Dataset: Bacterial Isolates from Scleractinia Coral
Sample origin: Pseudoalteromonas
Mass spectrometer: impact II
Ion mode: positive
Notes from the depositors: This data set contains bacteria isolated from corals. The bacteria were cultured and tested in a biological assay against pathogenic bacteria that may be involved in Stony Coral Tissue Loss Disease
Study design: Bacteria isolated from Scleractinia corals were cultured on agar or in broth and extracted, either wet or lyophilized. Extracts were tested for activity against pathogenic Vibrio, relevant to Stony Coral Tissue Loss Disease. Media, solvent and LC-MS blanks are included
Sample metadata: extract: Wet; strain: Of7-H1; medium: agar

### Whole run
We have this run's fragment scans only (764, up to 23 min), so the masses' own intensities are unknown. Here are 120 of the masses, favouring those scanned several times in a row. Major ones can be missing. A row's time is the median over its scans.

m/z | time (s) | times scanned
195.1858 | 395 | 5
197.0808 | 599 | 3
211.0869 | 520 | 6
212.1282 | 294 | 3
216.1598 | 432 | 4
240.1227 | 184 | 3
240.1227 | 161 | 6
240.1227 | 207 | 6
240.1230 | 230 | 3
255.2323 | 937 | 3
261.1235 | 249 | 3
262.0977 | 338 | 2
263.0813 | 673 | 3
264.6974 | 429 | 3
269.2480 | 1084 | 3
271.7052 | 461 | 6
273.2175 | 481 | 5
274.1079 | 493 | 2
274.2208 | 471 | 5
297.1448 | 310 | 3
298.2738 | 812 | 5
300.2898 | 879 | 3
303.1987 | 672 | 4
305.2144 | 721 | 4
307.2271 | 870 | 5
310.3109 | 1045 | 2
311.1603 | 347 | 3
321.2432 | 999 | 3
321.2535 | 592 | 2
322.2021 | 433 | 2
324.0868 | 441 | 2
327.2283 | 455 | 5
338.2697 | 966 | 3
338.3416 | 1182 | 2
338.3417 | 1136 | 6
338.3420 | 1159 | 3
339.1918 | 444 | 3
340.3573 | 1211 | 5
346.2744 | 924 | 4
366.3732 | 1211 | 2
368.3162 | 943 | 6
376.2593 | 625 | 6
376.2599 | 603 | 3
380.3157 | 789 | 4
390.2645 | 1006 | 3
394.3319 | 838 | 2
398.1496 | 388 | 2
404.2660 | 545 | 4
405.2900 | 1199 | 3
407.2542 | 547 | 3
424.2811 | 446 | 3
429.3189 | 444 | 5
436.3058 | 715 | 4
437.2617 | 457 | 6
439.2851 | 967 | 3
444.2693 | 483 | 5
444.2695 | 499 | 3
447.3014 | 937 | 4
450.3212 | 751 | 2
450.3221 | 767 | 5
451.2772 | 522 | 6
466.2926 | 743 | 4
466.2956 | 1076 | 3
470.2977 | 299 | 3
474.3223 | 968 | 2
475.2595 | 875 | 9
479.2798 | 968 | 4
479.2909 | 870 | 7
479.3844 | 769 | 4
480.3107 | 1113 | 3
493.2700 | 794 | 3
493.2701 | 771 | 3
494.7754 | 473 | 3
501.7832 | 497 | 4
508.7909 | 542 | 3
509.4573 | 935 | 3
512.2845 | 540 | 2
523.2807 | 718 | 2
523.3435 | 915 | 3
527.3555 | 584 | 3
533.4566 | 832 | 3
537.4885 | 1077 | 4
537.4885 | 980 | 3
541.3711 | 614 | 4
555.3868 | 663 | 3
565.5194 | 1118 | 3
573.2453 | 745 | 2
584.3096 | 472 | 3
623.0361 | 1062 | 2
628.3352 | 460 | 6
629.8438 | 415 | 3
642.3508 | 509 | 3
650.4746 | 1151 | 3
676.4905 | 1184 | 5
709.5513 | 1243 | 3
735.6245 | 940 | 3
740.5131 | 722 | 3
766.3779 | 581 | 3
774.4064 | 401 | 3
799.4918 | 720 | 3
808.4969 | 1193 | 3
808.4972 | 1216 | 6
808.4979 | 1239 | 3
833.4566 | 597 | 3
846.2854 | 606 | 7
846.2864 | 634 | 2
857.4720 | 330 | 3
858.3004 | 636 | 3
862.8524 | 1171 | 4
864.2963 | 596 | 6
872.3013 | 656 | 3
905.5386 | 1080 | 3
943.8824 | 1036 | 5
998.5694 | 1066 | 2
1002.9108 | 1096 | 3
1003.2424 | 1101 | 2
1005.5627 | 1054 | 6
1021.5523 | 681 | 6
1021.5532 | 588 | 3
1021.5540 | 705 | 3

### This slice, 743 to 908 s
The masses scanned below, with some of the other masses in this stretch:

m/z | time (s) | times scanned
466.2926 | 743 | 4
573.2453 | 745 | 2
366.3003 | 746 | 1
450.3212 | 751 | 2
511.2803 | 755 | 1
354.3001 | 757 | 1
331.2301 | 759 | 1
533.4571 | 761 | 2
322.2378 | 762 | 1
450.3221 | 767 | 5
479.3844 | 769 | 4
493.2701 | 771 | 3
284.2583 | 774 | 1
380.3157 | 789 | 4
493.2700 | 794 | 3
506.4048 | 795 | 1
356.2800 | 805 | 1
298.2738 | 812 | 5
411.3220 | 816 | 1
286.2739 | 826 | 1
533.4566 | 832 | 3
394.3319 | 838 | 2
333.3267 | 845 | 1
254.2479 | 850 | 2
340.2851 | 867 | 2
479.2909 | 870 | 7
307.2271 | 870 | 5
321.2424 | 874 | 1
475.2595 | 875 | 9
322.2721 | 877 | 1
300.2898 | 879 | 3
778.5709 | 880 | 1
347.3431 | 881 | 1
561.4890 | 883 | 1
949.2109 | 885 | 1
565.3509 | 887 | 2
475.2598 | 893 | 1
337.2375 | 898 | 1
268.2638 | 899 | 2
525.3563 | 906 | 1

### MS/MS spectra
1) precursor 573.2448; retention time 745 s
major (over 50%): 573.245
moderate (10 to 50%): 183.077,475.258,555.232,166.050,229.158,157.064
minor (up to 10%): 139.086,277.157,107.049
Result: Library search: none. Candidate ion formulas, none certain: C29H37N2O10+ 0.38. Mass differences fit H2O to 555.232.

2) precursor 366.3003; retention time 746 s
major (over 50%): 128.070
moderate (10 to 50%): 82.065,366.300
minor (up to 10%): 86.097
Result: C22H40NO3+; most likely C22H39NO3 as [M+H]+. No structure assigned. Confidence 0.95. Likely class: Carboxylic acids and derivatives.
Peak assignments: 82.065 C5H8N+; 128.070 C6H10NO2+; 366.300 C22H40NO3+ (precursor)

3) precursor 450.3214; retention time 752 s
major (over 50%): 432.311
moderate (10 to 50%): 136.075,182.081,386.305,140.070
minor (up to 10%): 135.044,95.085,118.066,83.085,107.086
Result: C26H44NO5+; most likely C26H43NO5 as [M+H]+. No structure assigned. Confidence 0.94.
Chance of each structure for C26H43NO5 [M+H]+: CCCCCCCCCCCCCCC(O)CC(=O)NC(Cc1ccc(O)cc1)C(=O)O (in silico) (8%); CCCCCCC(O)CCCCCCCCCC(=O)NC(Cc1ccc(O)cc1)C(=O)O (in silico) (4%); other (88%)
Peak assignments: 83.085 C6H11+; 95.085 C7H11+; 107.086 C8H11+; 118.066 C8H8N+; 135.044 C8H7O2+; 136.075 C8H10NO+; 140.070 C7H10NO2+; 182.081 C9H12NO3+; 386.305 C25H40NO2+ (CH2O2 + H2O lost); 432.311 C26H42NO4+ (H2O lost)

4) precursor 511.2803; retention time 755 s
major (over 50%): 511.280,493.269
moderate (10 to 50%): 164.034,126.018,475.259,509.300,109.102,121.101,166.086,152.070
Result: C29H39N2O6+; most likely C29H38N2O6 as [M+H]+. No structure assigned. Confidence 0.96.
Chance of each structure for C29H38N2O6 [M+H]+: Maltophilin, CCC1CC2CC3C4CC=CC(=O)NCCC(O)C5NC(=O)C(=C(O)C=CC4CC(=O)C3C2C1C)C5=O (13%); other (87%)
Peak assignments: 109.102 C8H13+; 121.101 C9H13+; 126.018 C5H4NO3+; 152.070 C8H10NO2+; 164.034 C8H6NO3+; 166.086 C9H12NO2+; 475.259 C29H35N2O4+ (2 H2O lost); 493.269 C29H37N2O5+ (H2O lost); 511.280 C29H39N2O6+ (precursor)

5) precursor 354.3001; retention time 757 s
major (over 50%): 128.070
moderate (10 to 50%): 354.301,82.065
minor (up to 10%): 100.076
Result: Best ion formula, uncertain: C21H40NO3+. Confidence 0.76.
Chance of each structure for C21H39NO3 [M+H]+: C=CCCCCCCCCCOCC1CCCN1C(=O)OC(C)(C)C (15%); other (85%)
Peak assignments: 82.065 C5H8N+; 128.070 C6H10NO2+; 354.301 C21H40NO3+ (precursor)

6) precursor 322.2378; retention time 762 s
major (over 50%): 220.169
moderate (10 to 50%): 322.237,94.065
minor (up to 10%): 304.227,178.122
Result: Composition C19H32NO3+; not identified further. Confidence 0.98.
Peak assignments: 94.065 C6H8N+; 178.122 C11H16NO+ (C8H16O2 lost); 220.169 C14H22NO+ (C5H10O2 lost); 304.227 C19H30NO2+ (H2O lost); 322.237 C19H32NO3+ (precursor)

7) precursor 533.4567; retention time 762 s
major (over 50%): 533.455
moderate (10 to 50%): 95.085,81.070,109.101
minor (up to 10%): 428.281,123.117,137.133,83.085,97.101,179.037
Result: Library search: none. Candidate ion formulas, none certain: C34H61O4+ 0.75. The first would be C34H60O4 as [M+H]+. Assuming C34H61O4+: assigned product ions: 137.133 C10H17+, 123.117 C9H15+, 109.101 C8H13+, 97.101 C7H13+, 95.085 C7H11+, 83.085 C6H11+, 81.070 C6H9+.

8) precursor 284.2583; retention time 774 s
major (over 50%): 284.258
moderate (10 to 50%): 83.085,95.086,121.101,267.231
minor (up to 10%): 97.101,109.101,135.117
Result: Composition C17H34NO2+; not identified further. Confidence 1.00.
Peak assignments: 83.085 C6H11+; 95.086 C7H11+ (C10H23NO2 lost); 97.101 C7H13+ (C10H21NO2 lost); 109.101 C8H13+ (C9H21NO2 lost); 121.101 C9H13+; 135.117 C10H15+; 267.231 C17H31O2+ (NH3 lost); 284.258 C17H34NO2+ (precursor)

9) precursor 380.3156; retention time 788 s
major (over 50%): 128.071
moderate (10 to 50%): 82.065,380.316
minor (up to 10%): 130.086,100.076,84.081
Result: C23H42NO3+; most likely C23H41NO3 as [M+H]+. No structure assigned. Confidence 0.90.
Peak assignments: 82.065 C5H8N+; 128.071 C6H10NO2+; 130.086 C6H12NO2+; 380.316 C23H42NO3+ (precursor)

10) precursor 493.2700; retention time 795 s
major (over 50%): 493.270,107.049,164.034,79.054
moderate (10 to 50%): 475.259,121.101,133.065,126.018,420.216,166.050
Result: C29H37N2O5+; most likely C29H36N2O5 as [M+H]+. No structure assigned. Confidence 0.97.
Peak assignments: 79.054 C6H7+; 107.049 C7H7O+; 121.101 C9H13+; 126.018 C5H4NO3+; 133.065 C9H9O+; 164.034 C8H6NO3+; 166.050 C8H8NO3+; 420.216 C26H30NO4+ (C3H7NO lost); 475.259 C29H35N2O4+ (H2O lost); 493.270 C29H37N2O5+ (precursor)

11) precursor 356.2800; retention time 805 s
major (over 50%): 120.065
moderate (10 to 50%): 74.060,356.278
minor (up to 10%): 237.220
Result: Composition C20H38NO4+; not identified further. Confidence 1.00. Likely class: Carboxylic acids and derivatives.
Peak assignments: 74.060 C3H8NO+; 120.065 C4H10NO3+; 237.220 C16H29O+ (C4H9NO3 lost); 356.278 C20H38NO4+ (precursor)

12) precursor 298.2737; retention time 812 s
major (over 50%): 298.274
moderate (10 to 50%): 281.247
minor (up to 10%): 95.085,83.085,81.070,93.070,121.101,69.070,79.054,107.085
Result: Composition C18H36NO2+; not identified further. Confidence 1.00. Likely class: Organonitrogen compounds.
Peak assignments: 69.070 C5H9+; 79.054 C6H7+; 81.070 C6H9+; 83.085 C6H11+; 93.070 C7H9+; 95.085 C7H11+; 107.085 C8H11+; 121.101 C9H13+; 281.247 C18H33O2+ (NH3 lost); 298.274 C18H36NO2+ (precursor)

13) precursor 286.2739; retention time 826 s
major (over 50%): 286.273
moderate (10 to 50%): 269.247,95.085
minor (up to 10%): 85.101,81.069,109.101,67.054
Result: Composition C17H36NO2+; not identified further. Confidence 1.00. Likely class: Organonitrogen compounds.
Peak assignments: 67.054 C5H7+; 81.069 C6H9+; 85.101 C6H13+; 95.085 C7H11+; 109.101 C8H13+; 269.247 C17H33O2+ (NH3 lost); 286.273 C17H36NO2+ (precursor)

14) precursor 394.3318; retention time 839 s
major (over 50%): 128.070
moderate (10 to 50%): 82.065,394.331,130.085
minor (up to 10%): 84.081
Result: Best ion formula, uncertain: C24H44NO3+. Confidence 0.74.
Peak assignments: 82.065 C5H8N+; 128.070 C6H10NO2+; 130.085 C6H12NO2+; 394.331 C24H44NO3+ (precursor)

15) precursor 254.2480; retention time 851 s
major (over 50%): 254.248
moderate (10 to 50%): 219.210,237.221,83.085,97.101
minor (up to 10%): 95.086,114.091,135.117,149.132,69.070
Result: C16H32NO+; most likely C16H31NO as [M+H]+. No structure assigned. Confidence 0.77.
Peak assignments: 69.070 C5H9+ (C11H23NO lost); 83.085 C6H11+ (C10H21NO lost); 95.086 C7H11+ (C9H21NO lost); 97.101 C7H13+ (C9H19NO lost); 114.091 C6H12NO+ (C10H20 lost); 135.117 C10H15+; 219.210 C16H27+ (H2O + NH3 lost); 237.221 C16H29O+ (NH3 lost); 254.248 C16H32NO+ (precursor)

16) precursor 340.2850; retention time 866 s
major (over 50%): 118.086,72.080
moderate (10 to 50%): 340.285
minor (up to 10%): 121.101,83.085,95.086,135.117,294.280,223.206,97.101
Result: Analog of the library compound (CCCCCCCCCCCCCC(=O)NC(CCC)C(=O)O); mass difference +12.0000, +C. Likely C20H37NO3, observed as [M+H]+.
Peak assignments: 72.080 C4H10N+; 83.085 C6H11+; 95.086 C7H11+; 97.101 C7H13+; 118.086 C5H12NO2+; 121.101 C9H13+; 135.117 C10H15+; 223.206 C15H27O+ (C5H11NO2 lost); 294.280 C19H36NO+ (CH2O2 lost); 340.285 C20H38NO3+ (precursor)

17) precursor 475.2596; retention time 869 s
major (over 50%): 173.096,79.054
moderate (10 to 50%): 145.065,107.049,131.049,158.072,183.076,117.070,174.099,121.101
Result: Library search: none. Candidate ion formulas, none certain: C29H35N2O4+ 0.28. Low-mass fragments fit 121.101 C9H13+, 117.070 C9H9+, 79.054 C6H7+.

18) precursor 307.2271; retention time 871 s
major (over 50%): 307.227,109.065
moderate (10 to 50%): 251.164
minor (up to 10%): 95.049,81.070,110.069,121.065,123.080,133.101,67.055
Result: C19H31O3+; most likely C19H30O3 as [M+H]+. No structure assigned. Confidence 0.72.
Chance of each structure for C19H30O3 [M+H]+: 9-(3-methyl-5-pentylfuran-2-yl)non-8-enoic acid, CCCCCc1cc(C)c(C=CCCCCCCC(=O)O)o1 (20%); other (80%)
Peak assignments: 81.070 C6H9+; 95.049 C6H7O+; 109.065 C7H9O+ (C12H22O2 lost); 121.065 C8H9O+ (C11H22O2 lost); 123.080 C8H11O+ (C11H20O2 lost); 251.164 C15H23O3+ (C4H8 lost); 307.227 C19H31O3+ (precursor)

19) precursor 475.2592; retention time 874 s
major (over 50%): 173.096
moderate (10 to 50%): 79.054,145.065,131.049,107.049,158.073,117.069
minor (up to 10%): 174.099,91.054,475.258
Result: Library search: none. Candidate ion formulas, none certain: C29H35N2O4+ 0.32. Low-mass fragments fit 117.069 C9H9+, 91.054 C7H7+, 79.054 C6H7+.

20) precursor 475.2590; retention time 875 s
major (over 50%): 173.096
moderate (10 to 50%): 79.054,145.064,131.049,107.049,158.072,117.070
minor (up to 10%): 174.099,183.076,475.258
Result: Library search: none. Candidate ion formulas, none certain: C29H35N2O4+ 0.33. Low-mass fragments fit 117.070 C9H9+, 79.054 C6H7+.

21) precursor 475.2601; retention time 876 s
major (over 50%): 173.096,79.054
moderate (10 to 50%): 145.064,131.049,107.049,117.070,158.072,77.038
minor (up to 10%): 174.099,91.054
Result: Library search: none. Candidate ion formulas, none certain: C29H35N2O4+ 0.09. Low-mass fragments fit 117.070 C9H9+, 91.054 C7H7+, 79.054 C6H7+, 77.038 C6H5+.

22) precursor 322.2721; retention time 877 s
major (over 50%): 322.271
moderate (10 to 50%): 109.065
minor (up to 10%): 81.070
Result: Likely Palmitoylethanolamide, CCCCCCCCCCCCCCCC(=O)NCCO or a close isomer (C18H37NO2, [M+Na]+). Confidence 0.71. Likely class: Organonitrogen compounds. This ion alone may not settle the call.
Peak assignments: 81.070 C6H9+; 109.065 C7H9O+; 322.271 C18H37NNaO2+ (precursor)

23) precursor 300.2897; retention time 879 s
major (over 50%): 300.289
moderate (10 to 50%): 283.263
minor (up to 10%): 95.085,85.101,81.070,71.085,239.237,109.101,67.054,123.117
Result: Comes out with scan 22, and the two masses fit one molecule, C18H37NO2, as [M+Na]+ there and [M+H]+ here. So this ion is probably C18H38NO2+.
Peak assignments: 67.054 C5H7+; 71.085 C5H11+; 81.070 C6H9+; 85.101 C6H13+; 95.085 C7H11+; 109.101 C8H13+; 123.117 C9H15+; 239.237 C16H31O+ (C2H7NO lost); 283.263 C18H35O2+ (NH3 lost); 300.289 C18H38NO2+ (precursor)

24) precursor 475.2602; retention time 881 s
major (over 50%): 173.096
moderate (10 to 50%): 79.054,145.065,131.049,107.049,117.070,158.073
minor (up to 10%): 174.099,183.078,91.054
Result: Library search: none. Candidate ion formulas, none certain: C29H35N2O4+ 0.15. Low-mass fragments fit 117.070 C9H9+, 91.054 C7H7+, 79.054 C6H7+.

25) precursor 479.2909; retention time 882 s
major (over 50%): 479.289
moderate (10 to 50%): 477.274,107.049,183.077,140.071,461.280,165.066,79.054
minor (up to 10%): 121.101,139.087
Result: C29H39N2O4+; most likely C29H38N2O4 as [M+H]+. No structure assigned. Confidence 0.94.
Chance of each structure for C29H38N2O4 [M+H]+: Ikarugamycin, CCC1C(C)CC2C1C=CC1C3CC=CC(=O)NCCCC4NC(=O)C(=C(O)C=CC3CC12)C4=O (46%); pactamide C, CCC1CC2CC3C=CC=CC(=O)NCCCC4NC(=O)C(=C4O)C(=O)C=CC=CCC3C2C1C (9%); other (45%)
Peak assignments: 79.054 C6H7+; 107.049 C7H7O+; 121.101 C9H13+; 139.087 C7H11N2O+; 140.071 C7H10NO2+; 165.066 C8H9N2O2+; 183.077 C8H11N2O3+; 461.280 C29H37N2O3+ (H2O lost); 479.289 C29H39N2O4+ (precursor)

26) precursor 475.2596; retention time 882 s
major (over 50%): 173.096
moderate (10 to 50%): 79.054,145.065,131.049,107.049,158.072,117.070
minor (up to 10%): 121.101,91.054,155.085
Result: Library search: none. Candidate ion formulas, none certain: C29H35N2O4+ 0.47. Low-mass fragments fit 121.101 C9H13+, 117.070 C9H9+, 91.054 C7H7+, 79.054 C6H7+.

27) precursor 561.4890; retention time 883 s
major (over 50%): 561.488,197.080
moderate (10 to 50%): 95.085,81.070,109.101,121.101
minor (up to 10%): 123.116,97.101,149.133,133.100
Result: Composition C36H65O4+; not identified further. Confidence 0.96.
Peak assignments: 81.070 C6H9+; 95.085 C7H11+; 97.101 C7H13+; 109.101 C8H13+; 121.101 C9H13+; 123.116 C9H15+; 133.100 C10H13+; 149.133 C11H17+; 197.080 C10H13O4+; 561.488 C36H65O4+ (precursor)

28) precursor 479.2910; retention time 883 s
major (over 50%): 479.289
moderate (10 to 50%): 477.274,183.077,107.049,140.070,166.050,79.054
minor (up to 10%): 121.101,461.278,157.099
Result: C29H39N2O4+; most likely C29H38N2O4 as [M+H]+. No structure assigned. Confidence 0.94.
Chance of each structure for C29H38N2O4 [M+H]+: Ikarugamycin, CCC1C(C)CC2C1C=CC1C3CC=CC(=O)NCCCC4NC(=O)C(=C(O)C=CC3CC12)C4=O (46%); pactamide C, CCC1CC2CC3C=CC=CC(=O)NCCCC4NC(=O)C(=C4O)C(=O)C=CC=CCC3C2C1C (9%); other (45%)
Peak assignments: 79.054 C6H7+; 107.049 C7H7O+; 121.101 C9H13+; 140.070 C7H10NO2+; 166.050 C8H8NO3+; 183.077 C8H11N2O3+; 461.278 C29H37N2O3+ (H2O lost); 479.289 C29H39N2O4+ (precursor)

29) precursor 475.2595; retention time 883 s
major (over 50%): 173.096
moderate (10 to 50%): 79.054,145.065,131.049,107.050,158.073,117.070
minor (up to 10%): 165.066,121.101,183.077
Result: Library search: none. Candidate ion formulas, none certain: C29H35N2O4+ 0.42. Low-mass fragments fit 121.101 C9H13+, 117.070 C9H9+, 107.050 C7H7O+, 79.054 C6H7+.

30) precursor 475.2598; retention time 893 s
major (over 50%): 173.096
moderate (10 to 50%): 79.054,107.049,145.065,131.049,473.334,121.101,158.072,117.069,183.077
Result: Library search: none. Candidate ion formulas, none certain: C29H35N2O4+ 0.18. Low-mass fragments fit 121.101 C9H13+, 117.069 C9H9+, 79.054 C6H7+.

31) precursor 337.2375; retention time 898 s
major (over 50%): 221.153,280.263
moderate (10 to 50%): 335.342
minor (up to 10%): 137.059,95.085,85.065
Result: Best ion formula, uncertain: C20H33O4+. Confidence 0.73.
Peak assignments: 85.065 C5H9O+; 95.085 C7H11+; 137.059 C8H9O2+; 221.153 C14H21O2+ (C6H12O2 lost)

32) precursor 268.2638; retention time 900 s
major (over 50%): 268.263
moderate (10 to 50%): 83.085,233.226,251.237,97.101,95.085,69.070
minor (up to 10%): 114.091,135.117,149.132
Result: Composition C17H34NO+; not identified further. Confidence 0.99.
Peak assignments: 69.070 C5H9+ (C12H25NO lost); 83.085 C6H11+ (C11H23NO lost); 95.085 C7H11+ (C10H23NO lost); 97.101 C7H13+ (C10H21NO lost); 114.091 C6H12NO+ (C11H22 lost); 135.117 C10H15+; 233.226 C17H29+ (H2O + NH3 lost); 251.237 C17H31O+ (NH3 lost); 268.263 C17H34NO+ (precursor)

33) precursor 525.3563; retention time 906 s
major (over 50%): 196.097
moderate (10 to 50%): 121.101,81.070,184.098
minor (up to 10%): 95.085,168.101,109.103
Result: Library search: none. No formula scored well. Low-mass fragments fit 121.101 C9H13+, 95.085 C7H11+, 81.070 C6H9+.

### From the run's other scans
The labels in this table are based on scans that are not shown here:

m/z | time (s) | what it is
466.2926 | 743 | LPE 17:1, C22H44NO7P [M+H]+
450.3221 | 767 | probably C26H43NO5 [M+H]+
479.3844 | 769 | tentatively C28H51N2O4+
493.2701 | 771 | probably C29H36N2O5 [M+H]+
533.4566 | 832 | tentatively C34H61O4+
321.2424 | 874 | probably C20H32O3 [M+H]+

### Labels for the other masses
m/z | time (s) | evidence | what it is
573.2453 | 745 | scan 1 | unknown
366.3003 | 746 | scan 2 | probably C22H39NO3 [M+H]+
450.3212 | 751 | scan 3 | probably C26H43NO5 [M+H]+
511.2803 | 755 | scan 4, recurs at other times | probably C29H38N2O6 [M+H]+ (perhaps background, or a peak's tail)
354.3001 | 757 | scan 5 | tentatively C21H40NO3+
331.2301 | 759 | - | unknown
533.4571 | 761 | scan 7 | unknown
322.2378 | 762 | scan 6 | C19H32NO3+
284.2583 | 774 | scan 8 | C17H34NO2+
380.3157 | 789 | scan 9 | probably C23H41NO3 [M+H]+
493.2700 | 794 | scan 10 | probably C29H36N2O5 [M+H]+
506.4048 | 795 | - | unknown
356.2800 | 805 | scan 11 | C20H38NO4+
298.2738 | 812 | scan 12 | C18H36NO2+
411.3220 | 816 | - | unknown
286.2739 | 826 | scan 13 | C17H36NO2+
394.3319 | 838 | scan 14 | tentatively C24H44NO3+
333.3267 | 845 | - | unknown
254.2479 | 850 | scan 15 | probably C16H31NO [M+H]+
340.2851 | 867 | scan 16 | probably C20H37NO3 [M+H]+
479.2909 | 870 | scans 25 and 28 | probably C29H38N2O4 [M+H]+
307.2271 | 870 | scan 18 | probably C19H30O3 [M+H]+
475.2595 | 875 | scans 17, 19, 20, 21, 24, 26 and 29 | unknown
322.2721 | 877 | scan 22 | likely Palmitoylethanolamide or an isomer, C18H37NO2 [M+Na]+
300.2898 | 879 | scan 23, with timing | probably [M+H]+ of the molecule that gives 322.2721 (likely Palmitoylethanolamide or an isomer)
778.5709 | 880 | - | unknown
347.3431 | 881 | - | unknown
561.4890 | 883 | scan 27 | C36H65O4+
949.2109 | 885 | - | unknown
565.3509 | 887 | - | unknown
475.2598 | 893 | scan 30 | unknown
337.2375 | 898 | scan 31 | tentatively C20H33O4+
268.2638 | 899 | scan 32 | C17H34NO+
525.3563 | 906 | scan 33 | unknown

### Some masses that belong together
- At 877 s, 2 masses probably come from one molecule, likely Palmitoylethanolamide or an isomer (C18H37NO2): 322.2721 [M+Na]+ and 300.2898 [M+H]+.